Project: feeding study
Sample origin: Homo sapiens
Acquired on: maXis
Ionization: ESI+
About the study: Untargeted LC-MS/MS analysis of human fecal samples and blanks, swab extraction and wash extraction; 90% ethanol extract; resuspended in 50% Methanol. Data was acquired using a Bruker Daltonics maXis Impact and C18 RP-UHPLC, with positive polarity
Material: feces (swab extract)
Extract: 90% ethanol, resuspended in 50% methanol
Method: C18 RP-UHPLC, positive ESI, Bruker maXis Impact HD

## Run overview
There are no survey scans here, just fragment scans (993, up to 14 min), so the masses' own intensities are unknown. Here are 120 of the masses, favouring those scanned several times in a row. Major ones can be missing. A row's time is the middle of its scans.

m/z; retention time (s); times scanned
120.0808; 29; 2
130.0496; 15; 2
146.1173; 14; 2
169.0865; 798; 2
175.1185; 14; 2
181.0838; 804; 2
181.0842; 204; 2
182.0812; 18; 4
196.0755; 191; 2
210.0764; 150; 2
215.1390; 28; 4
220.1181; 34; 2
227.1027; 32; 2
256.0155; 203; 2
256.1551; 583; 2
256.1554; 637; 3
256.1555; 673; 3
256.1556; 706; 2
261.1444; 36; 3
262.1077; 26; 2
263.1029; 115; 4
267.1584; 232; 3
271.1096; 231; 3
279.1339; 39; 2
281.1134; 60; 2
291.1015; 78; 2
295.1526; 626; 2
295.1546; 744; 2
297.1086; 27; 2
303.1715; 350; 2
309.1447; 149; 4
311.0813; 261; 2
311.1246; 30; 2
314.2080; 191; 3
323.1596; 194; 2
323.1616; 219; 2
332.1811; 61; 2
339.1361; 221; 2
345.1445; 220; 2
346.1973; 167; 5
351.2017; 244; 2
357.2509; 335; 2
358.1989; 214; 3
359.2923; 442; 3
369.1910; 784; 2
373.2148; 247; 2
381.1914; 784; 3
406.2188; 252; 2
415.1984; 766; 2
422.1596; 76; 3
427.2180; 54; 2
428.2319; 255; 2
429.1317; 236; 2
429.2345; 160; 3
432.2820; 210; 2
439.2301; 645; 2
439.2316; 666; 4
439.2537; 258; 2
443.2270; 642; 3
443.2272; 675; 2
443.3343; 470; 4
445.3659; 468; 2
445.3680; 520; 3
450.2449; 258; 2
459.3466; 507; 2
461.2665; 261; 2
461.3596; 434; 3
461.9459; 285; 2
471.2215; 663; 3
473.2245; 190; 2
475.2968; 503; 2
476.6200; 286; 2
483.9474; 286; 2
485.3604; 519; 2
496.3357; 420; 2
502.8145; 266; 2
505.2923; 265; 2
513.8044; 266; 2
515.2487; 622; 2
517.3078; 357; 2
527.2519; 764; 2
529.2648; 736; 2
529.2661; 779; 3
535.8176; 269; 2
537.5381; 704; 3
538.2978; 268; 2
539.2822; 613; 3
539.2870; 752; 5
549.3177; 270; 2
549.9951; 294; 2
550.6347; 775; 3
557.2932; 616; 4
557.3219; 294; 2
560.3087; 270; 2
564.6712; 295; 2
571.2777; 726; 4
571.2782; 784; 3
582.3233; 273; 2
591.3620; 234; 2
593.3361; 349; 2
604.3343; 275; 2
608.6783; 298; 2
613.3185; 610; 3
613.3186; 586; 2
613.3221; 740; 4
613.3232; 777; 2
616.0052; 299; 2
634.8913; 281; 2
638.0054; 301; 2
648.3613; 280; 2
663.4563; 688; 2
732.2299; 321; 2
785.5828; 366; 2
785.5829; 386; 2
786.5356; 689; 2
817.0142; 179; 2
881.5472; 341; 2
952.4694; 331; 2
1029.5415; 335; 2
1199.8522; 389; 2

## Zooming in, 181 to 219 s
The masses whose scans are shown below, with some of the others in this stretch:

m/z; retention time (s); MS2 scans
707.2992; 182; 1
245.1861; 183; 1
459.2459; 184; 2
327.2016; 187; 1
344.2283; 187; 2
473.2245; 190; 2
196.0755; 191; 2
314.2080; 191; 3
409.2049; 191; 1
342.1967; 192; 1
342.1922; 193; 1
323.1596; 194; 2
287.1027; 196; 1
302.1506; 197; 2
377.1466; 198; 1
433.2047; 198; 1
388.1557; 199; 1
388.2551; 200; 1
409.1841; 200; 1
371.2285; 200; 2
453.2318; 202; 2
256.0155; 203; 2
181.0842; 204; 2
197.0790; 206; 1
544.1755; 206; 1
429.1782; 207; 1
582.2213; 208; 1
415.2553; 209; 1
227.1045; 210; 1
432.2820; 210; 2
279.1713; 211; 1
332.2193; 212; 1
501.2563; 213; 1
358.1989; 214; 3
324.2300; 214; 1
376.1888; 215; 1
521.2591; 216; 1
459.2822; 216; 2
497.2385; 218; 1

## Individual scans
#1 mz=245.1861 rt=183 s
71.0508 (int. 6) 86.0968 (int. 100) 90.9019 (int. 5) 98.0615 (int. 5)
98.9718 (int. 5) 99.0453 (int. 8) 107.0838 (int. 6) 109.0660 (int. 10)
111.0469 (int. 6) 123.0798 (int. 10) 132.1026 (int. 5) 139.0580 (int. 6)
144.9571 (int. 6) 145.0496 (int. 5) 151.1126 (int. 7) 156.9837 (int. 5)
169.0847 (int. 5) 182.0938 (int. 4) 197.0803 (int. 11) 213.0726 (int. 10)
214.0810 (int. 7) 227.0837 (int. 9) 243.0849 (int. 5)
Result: Likely formula C12H24N2O3 ([M+H]+, ion C12H25N2O3+). (p = 0.87).
Peak assignments:
- 151.1126: C10H15O+
- 132.1026: C6H14NO2+
- 123.0798: C8H11O+
- 109.0660: C7H9O+
- 99.0453: C5H7O2+
- 98.0615: C5H8NO+
- 86.0968: C5H12N+
Possible structures for C12H24N2O3 [M+H]+ (probability):
- 17% Leucylleucine, CC(C)CC(N)C(=O)NC(CC(C)C)C(=O)O
- 6% H-Leu-Ile-OH, CCC(C)C(NC(=O)C(N)CC(C)C)C(=O)O
- 77% other

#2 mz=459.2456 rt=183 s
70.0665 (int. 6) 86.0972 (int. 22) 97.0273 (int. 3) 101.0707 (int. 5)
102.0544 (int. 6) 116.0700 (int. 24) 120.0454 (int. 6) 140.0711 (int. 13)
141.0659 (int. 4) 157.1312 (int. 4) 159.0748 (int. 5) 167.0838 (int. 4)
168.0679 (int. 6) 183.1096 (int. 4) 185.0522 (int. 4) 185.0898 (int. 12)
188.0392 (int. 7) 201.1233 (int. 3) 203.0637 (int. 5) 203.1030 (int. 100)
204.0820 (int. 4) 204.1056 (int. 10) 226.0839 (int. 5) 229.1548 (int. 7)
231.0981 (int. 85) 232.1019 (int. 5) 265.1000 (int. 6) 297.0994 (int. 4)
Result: Likely formula C20H34N4O8 ([M+H]+, ion C20H35N4O8+). (p = 0.95).
Peak assignments:
- 231.0981: C9H15N2O5+
- 229.1548: C11H21N2O3+
- 203.1030: C8H15N2O4+
- 140.0711: C7H10NO2+
- 120.0454: C7H6NO+
- 116.0700: C5H10NO2+
- 102.0544: C4H8NO2+
- 101.0707: C4H9N2O+
- 86.0972: C5H12N+
- 70.0665: C4H8N+
Possible structures for C20H34N4O8 [M+H]+ (probability):
- 6% CCC(C)C(NC(=O)C(CCC(=O)O)NC(=O)C(N)C(C)O)C(=O)N1CCCC1C(=O)O (in silico)
- 6% CC(C)CC(NC(=O)C(CCC(=O)O)NC(=O)C(N)C(C)O)C(=O)N1CCCC1C(=O)O (in silico)
- 88% other

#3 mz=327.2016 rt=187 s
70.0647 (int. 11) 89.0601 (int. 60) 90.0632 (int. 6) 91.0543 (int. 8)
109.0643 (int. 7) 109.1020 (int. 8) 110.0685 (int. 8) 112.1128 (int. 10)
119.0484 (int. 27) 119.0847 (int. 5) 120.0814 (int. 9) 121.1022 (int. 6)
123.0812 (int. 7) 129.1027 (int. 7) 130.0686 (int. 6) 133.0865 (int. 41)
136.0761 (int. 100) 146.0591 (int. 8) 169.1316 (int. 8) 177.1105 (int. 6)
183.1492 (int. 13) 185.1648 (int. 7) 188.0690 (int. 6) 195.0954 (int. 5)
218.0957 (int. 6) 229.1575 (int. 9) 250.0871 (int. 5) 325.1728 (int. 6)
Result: Small ions: 121.1022 C9H13+, 120.0814 C8H10N+, 112.1128 C7H14N+, 109.1020 C8H13+, 91.0543 C7H7+, 89.0601 C4H9O2+, 70.0647 C4H8N+. Possible markers: 89.0601 (polyethylene glycol unit).

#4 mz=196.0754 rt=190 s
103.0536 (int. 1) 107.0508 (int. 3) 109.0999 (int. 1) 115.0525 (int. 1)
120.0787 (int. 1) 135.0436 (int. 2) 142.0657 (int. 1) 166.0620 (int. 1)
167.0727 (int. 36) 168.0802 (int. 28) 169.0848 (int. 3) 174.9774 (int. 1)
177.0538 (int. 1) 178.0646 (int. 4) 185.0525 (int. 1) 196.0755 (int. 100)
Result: Likely formula C13H9NO ([M+H]+, ion C13H10NO+). (p = 0.88).
Peak assignments:
- 196.0755: precursor
- 178.0646: C13H8N+ (H2O lost)
- 168.0802: C12H10N+ (CO lost)

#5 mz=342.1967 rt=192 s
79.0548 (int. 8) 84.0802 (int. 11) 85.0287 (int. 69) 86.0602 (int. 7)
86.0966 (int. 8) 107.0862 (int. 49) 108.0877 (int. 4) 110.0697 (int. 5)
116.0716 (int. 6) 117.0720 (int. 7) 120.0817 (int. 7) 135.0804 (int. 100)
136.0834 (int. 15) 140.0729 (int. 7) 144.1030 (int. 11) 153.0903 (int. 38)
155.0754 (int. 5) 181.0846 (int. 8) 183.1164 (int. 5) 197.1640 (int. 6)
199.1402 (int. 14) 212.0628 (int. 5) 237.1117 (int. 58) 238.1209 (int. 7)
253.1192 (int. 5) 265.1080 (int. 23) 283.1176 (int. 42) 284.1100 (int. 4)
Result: Small ions: 120.0817 C8H10N+, 116.0716 C5H10NO2+, 107.0862 C8H11+, 86.0966 C5H12N+, 86.0602 C4H8NO+, 85.0287 C4H5O2+, 84.0802 C5H10N+, 79.0548 C6H7+.

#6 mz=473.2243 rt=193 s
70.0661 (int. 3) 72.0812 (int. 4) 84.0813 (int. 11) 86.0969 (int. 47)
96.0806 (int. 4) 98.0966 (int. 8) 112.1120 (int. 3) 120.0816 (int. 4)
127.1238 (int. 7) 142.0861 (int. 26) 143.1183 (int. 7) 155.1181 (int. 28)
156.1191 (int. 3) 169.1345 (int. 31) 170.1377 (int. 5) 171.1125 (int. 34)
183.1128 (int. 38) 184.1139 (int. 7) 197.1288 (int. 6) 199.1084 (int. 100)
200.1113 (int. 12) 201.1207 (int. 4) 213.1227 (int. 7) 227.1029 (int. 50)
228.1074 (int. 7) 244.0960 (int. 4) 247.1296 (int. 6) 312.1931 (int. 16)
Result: Small ions: 127.1238 C7H15N2+, 98.0966 C6H12N+, 86.0969 C5H12N+, 84.0813 C5H10N+. Possible markers: 86.0969 (leucine or isoleucine immonium).

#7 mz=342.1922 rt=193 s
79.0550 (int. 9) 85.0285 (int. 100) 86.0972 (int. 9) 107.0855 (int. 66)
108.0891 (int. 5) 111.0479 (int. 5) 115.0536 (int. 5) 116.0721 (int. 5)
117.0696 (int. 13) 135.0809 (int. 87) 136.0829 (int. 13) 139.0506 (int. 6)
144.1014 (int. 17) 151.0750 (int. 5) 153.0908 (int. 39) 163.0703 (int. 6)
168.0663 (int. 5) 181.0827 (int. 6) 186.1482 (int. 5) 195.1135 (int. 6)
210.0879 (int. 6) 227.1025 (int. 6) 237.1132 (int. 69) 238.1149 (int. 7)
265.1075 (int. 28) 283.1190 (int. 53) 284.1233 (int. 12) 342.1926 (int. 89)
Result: Fragments are those of a acylcarnitine. Mass fits CAR 10:3;O2, C17H27NO6, as [M+H]+.
Peak assignments:
- 342.1926: precursor
- 283.1190: C14H19O6+ (C3H9N lost)
- 265.1075: C14H17O5+
- 237.1132: C13H17O4+
- 186.1482: C10H20NO2+
- 168.0663: C8H10NO3+
- 153.0908: C9H13O2+
- 151.0750: C9H11O2+
- 144.1014: C7H14NO2+
- 135.0809: C9H11O+
- 117.0696: C9H9+
- 116.0721: C5H10NO2+
- 115.0536: C9H7+
- 107.0855: C8H11+
- 86.0972: C5H12N+
- 85.0285: C4H5O2+
- 79.0550: C6H7+

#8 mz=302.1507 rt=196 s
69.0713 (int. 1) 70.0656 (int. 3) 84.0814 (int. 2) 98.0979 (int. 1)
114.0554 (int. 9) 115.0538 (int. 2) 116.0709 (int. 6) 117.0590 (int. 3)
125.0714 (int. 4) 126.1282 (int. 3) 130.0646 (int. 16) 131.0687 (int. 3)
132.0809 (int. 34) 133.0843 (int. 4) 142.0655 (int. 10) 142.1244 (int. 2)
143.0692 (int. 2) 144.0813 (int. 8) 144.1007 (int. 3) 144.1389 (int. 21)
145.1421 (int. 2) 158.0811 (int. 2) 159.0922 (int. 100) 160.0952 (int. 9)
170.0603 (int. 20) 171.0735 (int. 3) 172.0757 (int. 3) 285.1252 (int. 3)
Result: Likely trp-pro, NC(Cc1c[nH]c2ccccc12)C(=O)N1CCCC1C(=O)O or a close isomer (C16H19N3O3, [M+H]+). (p = 0.84).
Peak assignments:
- 170.0603: C11H8NO+
- 159.0922: C10H11N2+
- 144.0813: C10H10N+
- 142.0655: C10H8N+
- 132.0809: C9H10N+
- 130.0646: C9H8N+
- 125.0714: C6H9N2O+
- 116.0709: C5H10NO2+
- 114.0554: C5H8NO2+

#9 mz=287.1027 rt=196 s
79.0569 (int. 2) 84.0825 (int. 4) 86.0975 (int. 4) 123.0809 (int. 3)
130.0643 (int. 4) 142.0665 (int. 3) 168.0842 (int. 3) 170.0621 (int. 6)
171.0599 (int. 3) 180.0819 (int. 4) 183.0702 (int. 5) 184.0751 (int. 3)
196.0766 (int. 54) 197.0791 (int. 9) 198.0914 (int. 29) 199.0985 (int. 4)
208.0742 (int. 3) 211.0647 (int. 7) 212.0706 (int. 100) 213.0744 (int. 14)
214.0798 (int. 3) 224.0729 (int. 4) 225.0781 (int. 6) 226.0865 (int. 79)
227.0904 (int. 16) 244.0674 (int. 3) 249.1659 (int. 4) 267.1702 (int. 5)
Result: The ion is C15H15N2O4+. (p = 0.91).
Peak assignments:
- 226.0865: C14H12NO2+ (CH3NO2 lost)
- 224.0729: C14H10NO2+ (CH5NO2 lost)
- 212.0706: C13H10NO2+ (C2H5NO2 lost)
- 198.0914: C13H12NO+ (C2H3NO3 lost)
- 196.0766: C13H10NO+ (C2H5NO3 lost)

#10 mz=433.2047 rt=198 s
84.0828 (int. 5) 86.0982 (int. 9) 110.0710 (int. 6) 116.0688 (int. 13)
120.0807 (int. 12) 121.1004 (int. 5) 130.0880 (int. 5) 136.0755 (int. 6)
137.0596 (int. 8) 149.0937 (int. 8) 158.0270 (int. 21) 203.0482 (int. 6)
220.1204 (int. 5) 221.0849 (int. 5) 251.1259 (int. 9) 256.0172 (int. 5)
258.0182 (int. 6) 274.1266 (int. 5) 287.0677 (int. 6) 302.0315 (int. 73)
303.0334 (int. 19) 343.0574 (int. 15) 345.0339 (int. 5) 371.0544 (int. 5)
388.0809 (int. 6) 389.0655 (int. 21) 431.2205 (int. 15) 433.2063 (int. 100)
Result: Unassigned.

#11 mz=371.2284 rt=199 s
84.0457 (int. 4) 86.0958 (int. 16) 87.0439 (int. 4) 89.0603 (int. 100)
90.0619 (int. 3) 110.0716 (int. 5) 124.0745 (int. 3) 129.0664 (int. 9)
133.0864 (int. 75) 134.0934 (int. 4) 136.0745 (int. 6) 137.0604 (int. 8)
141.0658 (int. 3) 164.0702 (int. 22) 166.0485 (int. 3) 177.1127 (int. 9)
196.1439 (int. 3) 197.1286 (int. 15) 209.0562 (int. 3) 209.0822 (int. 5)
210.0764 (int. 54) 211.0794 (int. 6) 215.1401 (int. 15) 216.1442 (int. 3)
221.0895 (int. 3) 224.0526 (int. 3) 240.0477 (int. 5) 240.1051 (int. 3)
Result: Small ions: 89.0603 C4H9O2+, 86.0958 C5H12N+. Possible markers: 89.0603 (polyethylene glycol unit), 86.0958 (leucine or isoleucine immonium).

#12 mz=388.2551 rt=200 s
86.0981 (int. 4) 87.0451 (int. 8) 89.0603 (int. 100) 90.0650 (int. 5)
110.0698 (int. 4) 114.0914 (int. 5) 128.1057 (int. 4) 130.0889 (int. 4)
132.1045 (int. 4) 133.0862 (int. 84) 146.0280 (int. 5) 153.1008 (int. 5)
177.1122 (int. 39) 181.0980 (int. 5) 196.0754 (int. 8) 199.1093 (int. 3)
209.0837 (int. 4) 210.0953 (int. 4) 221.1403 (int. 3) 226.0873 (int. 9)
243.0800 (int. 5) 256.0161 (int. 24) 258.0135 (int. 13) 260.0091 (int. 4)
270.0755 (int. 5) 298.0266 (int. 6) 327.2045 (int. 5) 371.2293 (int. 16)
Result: Likely Octaethylene glycol, OCCOCCOCCOCCOCCOCCOCCOCCO (C16H34O9, [M+NH4]+). This scan alone may not settle the call. (p = 0.85).
Peak assignments:
- 371.2293: C16H35O9+ (NH3 lost)
- 327.2045: C14H31O8+ (C2H7NO lost)
- 177.1122: C8H17O4+
- 133.0862: C6H13O3+
- 89.0603: C4H9O2+
- 87.0451: C4H7O2+
Possible structures for C16H34O9 [M+NH4]+ (probability):
- 85% Octaethylene glycol, OCCOCCOCCOCCOCCOCCOCCOCCO
- 15% other

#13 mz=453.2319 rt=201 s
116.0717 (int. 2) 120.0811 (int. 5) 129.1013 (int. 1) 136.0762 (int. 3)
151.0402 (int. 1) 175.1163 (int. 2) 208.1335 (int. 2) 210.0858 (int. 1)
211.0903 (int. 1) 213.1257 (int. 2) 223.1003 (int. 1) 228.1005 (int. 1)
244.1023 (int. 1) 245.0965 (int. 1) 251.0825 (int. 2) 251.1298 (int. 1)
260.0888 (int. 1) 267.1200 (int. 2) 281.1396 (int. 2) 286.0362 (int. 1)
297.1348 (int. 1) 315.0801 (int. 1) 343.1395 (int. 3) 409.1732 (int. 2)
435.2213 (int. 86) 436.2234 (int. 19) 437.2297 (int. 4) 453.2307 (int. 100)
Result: Best ion formula, uncertain: C19H34N4NaO7+. This ion alone may not settle the call. (p = 0.66).
Peak assignments:
- 453.2307: precursor
- 435.2213: C19H32N4NaO6+ (H2O lost)
- 120.0811: C8H10N+

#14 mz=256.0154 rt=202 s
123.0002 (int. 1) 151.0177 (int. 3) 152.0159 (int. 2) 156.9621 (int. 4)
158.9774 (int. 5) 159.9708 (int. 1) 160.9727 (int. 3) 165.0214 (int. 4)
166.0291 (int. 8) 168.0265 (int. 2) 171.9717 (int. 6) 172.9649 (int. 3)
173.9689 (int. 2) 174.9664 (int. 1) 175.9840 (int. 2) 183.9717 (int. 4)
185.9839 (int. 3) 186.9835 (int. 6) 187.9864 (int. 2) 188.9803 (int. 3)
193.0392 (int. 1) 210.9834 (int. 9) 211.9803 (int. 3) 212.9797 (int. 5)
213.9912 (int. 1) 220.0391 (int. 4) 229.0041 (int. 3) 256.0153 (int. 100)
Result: Tentative: lamotrigine (C9H7Cl2N5, [M+H]+), Nc1nnc(-c2cccc(Cl)c2Cl)c(N)n1, or a close isomer.
Peak assignments:
- 256.0153: precursor
- 229.0041: C8H7Cl2N4+ (HCN lost)
- 220.0391: C9H7ClN5+ (HCl lost)
- 186.9835: C7H5Cl2N2+ (C2H3N3 lost)
- 171.9717: C7H4Cl2N+ (C2H4N4 lost)
- 165.0214: C8H6ClN2+ (CH2ClN3 lost)
- 159.9708: C6H4Cl2N+ (C3H4N4 lost)

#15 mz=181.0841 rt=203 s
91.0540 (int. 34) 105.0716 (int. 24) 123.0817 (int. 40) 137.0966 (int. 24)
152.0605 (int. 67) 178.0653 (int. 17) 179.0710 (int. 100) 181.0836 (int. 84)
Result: Best ion formula, uncertain: C13H10N+. The selected precursor is its M+1 isotope peak.

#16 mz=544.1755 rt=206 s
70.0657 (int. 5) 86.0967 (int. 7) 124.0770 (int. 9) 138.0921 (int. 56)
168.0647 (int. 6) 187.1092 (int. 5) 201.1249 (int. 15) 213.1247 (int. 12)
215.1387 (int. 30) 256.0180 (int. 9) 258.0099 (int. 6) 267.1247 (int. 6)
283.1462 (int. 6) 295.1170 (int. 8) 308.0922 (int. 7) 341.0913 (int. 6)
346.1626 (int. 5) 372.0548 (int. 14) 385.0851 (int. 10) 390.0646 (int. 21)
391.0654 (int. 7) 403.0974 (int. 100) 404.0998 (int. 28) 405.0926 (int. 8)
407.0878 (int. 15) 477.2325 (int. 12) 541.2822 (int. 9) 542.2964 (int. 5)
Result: Small ions: 124.0770 C7H10NO+, 86.0967 C5H12N+, 70.0657 C4H8N+.

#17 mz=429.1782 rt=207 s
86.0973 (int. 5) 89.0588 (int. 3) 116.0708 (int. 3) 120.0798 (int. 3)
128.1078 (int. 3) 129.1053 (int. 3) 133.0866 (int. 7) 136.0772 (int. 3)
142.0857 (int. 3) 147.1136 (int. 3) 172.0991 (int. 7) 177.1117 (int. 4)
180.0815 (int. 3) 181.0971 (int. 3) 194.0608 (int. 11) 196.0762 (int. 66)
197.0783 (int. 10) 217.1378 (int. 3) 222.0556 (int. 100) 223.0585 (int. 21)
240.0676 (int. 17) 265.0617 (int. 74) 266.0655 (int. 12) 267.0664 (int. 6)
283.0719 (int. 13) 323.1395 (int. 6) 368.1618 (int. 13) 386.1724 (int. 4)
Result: Tentative formulas, best first: C21H25N4O6+ 0.10. Small ions: 86.0973 C5H12N+.

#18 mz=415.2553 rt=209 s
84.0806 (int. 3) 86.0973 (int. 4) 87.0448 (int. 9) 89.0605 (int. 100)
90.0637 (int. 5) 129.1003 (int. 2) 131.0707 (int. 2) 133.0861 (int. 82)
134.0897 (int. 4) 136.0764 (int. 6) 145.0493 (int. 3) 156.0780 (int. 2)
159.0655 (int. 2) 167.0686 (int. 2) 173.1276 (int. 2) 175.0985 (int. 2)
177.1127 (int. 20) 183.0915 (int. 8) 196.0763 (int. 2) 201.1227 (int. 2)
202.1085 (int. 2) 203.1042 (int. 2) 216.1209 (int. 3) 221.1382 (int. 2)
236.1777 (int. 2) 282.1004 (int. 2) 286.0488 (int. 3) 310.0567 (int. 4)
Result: Likely Nonaethylene glycol, OCCOCCOCCOCCOCCOCCOCCOCCOCCO (C18H38O10, [M+H]+). (p = 0.79).
Peak assignments:
- 177.1127: C8H17O4+
- 133.0861: C6H13O3+
- 89.0605: C4H9O2+
- 87.0448: C4H7O2+
Possible structures for C18H38O10 [M+H]+ (probability):
- 79% Nonaethylene glycol, OCCOCCOCCOCCOCCOCCOCCOCCOCCO
- 21% other

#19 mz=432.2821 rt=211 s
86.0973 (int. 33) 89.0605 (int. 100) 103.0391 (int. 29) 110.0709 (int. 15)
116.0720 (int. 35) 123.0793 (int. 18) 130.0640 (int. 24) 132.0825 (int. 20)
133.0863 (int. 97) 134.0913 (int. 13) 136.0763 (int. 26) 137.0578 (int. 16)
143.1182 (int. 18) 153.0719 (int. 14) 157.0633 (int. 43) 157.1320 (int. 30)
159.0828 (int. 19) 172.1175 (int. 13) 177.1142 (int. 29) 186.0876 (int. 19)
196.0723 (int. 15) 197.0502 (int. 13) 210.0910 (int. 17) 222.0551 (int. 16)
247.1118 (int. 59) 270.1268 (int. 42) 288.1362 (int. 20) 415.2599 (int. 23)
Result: Appears at about the same time as scan 18, and together they fit one molecule, C18H38O10, as [M+H]+ there and [M+NH4]+ here. So this ion is probably C18H42NO10+.

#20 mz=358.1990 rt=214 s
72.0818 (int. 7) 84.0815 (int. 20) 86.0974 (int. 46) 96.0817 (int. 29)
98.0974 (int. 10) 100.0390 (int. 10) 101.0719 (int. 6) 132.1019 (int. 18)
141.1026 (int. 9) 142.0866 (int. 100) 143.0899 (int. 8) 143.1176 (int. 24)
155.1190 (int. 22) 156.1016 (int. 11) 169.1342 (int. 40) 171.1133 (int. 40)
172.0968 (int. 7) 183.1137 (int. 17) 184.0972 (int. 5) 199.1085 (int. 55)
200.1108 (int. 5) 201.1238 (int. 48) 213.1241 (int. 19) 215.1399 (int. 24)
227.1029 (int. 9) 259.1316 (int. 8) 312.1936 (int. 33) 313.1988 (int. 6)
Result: Likely formula C16H27N3O6 ([M+H]+, ion C16H28N3O6+). (p = 0.88).
Peak assignments:
- 312.1936: C15H26N3O4+ (CH2O2 lost)
- 227.1029: C10H15N2O4+
- 215.1399: C10H19N2O3+
- 213.1241: C10H17N2O3+
- 201.1238: C9H17N2O3+
- 199.1085: C9H15N2O3+
- 184.0972: C9H14NO3+
- 183.1137: C9H15N2O2+
- 172.0968: C8H14NO3+
- 171.1133: C8H15N2O2+
- 169.1342: C9H17N2O+
- 156.1016: C8H14NO2+
- 155.1190: C8H15N2O+
- 143.1176: C7H15N2O+
- 142.0866: C7H12NO2+
- 141.1026: C7H13N2O+
- 132.1019: C6H14NO2+
- 101.0719: C4H9N2O+
- 100.0390: C4H6NO2+
- 98.0974: C6H12N+
- 96.0817: C6H10N+
- 86.0974: C5H12N+
- 84.0815: C5H10N+
- 72.0818: C4H10N+

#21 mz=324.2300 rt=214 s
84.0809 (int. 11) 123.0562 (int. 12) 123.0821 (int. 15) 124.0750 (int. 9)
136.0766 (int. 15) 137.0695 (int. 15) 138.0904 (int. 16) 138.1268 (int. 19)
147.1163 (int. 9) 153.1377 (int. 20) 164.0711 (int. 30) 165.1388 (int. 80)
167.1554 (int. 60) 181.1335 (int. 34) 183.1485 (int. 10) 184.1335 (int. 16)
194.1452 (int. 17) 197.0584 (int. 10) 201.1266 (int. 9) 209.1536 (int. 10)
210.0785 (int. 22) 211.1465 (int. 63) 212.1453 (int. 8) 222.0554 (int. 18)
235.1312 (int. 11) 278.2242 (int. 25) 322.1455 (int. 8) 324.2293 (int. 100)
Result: Neutral losses: CH2O2 to 278.2242. Small ions: 167.1554 C10H19N2+, 165.1388 C10H17N2+, 123.0821 C8H11O+, 84.0809 C5H10N+.

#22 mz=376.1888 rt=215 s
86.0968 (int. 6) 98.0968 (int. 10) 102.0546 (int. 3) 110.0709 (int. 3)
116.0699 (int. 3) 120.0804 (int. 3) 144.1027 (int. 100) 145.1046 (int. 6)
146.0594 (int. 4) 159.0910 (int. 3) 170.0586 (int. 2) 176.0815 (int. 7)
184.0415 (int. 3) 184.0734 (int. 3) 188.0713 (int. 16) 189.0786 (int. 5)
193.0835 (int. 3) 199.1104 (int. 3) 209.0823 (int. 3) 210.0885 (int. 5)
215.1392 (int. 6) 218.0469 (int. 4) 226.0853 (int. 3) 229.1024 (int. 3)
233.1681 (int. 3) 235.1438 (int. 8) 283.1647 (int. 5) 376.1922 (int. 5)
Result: Likely formula C19H25N3O5 ([M+H]+, ion C19H26N3O5+). (p = 0.94). Class: Carboxylic acids and derivatives.
Peak assignments:
- 283.1647: C14H23N2O4+ (C5H3NO lost)
- 235.1438: C13H19N2O2+
- 218.0469: C11H8NO4+
- 215.1392: C10H19N2O3+
- 210.0885: C9H12N3O3+
- 188.0713: C11H10NO2+
- 176.0815: C9H10N3O+
- 146.0594: C9H8NO+
- 144.1027: C7H14NO2+
- 98.0968: C6H12N+
- 86.0968: C5H12N+
Possible structures for C19H25N3O5 [M+H]+ (probability):
- 12% CCC(C)C(NCC(=O)O)C(=O)NC(Cc1c[nH]c2ccccc12)C(=O)O (in silico)
- 88% other

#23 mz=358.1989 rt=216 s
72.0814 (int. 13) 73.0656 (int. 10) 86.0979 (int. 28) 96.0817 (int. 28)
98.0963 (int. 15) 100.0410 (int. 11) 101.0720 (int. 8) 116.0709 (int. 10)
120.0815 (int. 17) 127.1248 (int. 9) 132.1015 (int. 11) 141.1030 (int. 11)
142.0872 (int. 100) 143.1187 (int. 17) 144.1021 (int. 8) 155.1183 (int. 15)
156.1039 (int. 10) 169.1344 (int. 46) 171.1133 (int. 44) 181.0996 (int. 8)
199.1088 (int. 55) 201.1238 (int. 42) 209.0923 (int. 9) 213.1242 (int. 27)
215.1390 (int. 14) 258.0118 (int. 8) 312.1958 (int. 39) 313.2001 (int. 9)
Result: Likely formula C16H27N3O6 ([M+H]+, ion C16H28N3O6+). (p = 0.86).
Peak assignments:
- 215.1390: C10H19N2O3+
- 213.1242: C10H17N2O3+
- 209.0923: C10H13N2O3+
- 201.1238: C9H17N2O3+
- 199.1088: C9H15N2O3+
- 171.1133: C8H15N2O2+
- 169.1344: C9H17N2O+
- 155.1183: C8H15N2O+
- 144.1021: C7H14NO2+
- 143.1187: C7H15N2O+
- 142.0872: C7H12NO2+
- 141.1030: C7H13N2O+
- 132.1015: C6H14NO2+
- 120.0815: C8H10N+
- 116.0709: C5H10NO2+
- 101.0720: C4H9N2O+
- 98.0963: C6H12N+
- 96.0817: C6H10N+
- 86.0979: C5H12N+
- 73.0656: C4H9O+
- 72.0814: C4H10N+

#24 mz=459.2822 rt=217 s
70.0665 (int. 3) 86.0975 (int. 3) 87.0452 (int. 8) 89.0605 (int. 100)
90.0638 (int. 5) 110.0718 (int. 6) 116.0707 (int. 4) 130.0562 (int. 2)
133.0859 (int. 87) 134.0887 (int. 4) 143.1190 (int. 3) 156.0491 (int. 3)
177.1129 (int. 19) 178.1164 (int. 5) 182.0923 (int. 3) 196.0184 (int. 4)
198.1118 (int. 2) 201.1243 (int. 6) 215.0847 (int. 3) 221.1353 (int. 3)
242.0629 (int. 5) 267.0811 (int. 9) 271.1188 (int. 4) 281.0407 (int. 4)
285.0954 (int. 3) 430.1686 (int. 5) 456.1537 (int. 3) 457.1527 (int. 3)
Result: Likely decaethylene glycol, OCCOCCOCCOCCOCCOCCOCCOCCOCCOCCO (C20H42O11, [M+H]+). (p = 0.82). Class: Organooxygen compounds.
Peak assignments:
- 177.1129: C8H17O4+
- 133.0859: C6H13O3+
- 89.0605: C4H9O2+
- 87.0452: C4H7O2+
Possible structures for C20H42O11 [M+H]+ (probability):
- 82% decaethylene glycol, OCCOCCOCCOCCOCCOCCOCCOCCOCCOCCO
- 18% other

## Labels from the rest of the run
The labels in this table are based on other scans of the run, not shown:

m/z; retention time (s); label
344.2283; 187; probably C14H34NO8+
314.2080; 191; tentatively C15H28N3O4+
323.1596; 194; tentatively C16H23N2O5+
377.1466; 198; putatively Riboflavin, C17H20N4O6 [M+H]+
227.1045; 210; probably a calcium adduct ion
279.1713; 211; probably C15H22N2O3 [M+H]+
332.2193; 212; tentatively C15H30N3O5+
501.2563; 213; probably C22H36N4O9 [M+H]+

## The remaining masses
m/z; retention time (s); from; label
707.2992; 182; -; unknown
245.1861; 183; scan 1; probably C12H24N2O3 [M+H]+
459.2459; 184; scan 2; probably C20H34N4O8 [M+H]+
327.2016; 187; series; likely a PEG-type polymer or detergent, in a series with steps of C2H4O
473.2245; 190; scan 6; unknown
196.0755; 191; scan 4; probably C13H9NO [M+H]+
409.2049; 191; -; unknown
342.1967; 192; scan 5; unknown
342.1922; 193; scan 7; CAR 10:3;O2, C17H27NO6 [M+H]+
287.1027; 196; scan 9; C15H15N2O4+
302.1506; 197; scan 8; likely trp-pro or an isomer, C16H19N3O3 [M+H]+
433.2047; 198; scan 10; unknown
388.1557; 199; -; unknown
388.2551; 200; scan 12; likely Octaethylene glycol, C16H34O9 [M+NH4]+, usually a lab contaminant
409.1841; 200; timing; probably [M+K]+ of the molecule that gives 388.2551 (likely Octaethylene glycol), usually a lab contaminant
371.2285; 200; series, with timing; probably [M+H]+ of the molecule that gives 388.2551 (likely Octaethylene glycol), usually a lab contaminant
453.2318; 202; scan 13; tentatively C19H34N4NaO7+
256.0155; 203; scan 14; tentatively lamotrigine or an isomer, C9H7Cl2N5 [M+H]+
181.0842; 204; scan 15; perhaps an isotope peak of C13H10N+
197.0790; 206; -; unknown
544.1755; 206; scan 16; unknown
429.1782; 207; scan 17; unknown
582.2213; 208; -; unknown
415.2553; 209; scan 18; likely Nonaethylene glycol, C18H38O10 [M+H]+, usually a lab contaminant
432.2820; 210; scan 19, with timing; probably [M+NH4]+ of the molecule that gives 415.2553 (likely Nonaethylene glycol), usually a lab contaminant
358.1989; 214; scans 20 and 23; probably C16H27N3O6 [M+H]+
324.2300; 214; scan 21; unknown
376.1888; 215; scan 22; probably C19H25N3O5 [M+H]+
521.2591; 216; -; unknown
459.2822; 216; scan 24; likely decaethylene glycol, C20H42O11 [M+H]+, usually a lab contaminant
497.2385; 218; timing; probably [M+K]+ of the molecule that gives 459.2822 (likely decaethylene glycol), usually a lab contaminant

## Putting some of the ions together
- At 200 s, 3 masses probably come from one molecule, likely Octaethylene glycol (C16H34O9), usually a lab contaminant: 388.2551 [M+NH4]+, 371.2285 [M+H]+ and 409.1841 [M+K]+.
- At 209 s, 2 masses probably come from one molecule, likely Nonaethylene glycol (C18H38O10), usually a lab contaminant: 415.2553 [M+H]+ and 432.2820 [M+NH4]+.
- At 216 s, 2 masses probably come from one molecule, likely decaethylene glycol (C20H42O11), usually a lab contaminant: 459.2822 [M+H]+ and 497.2385 [M+K]+.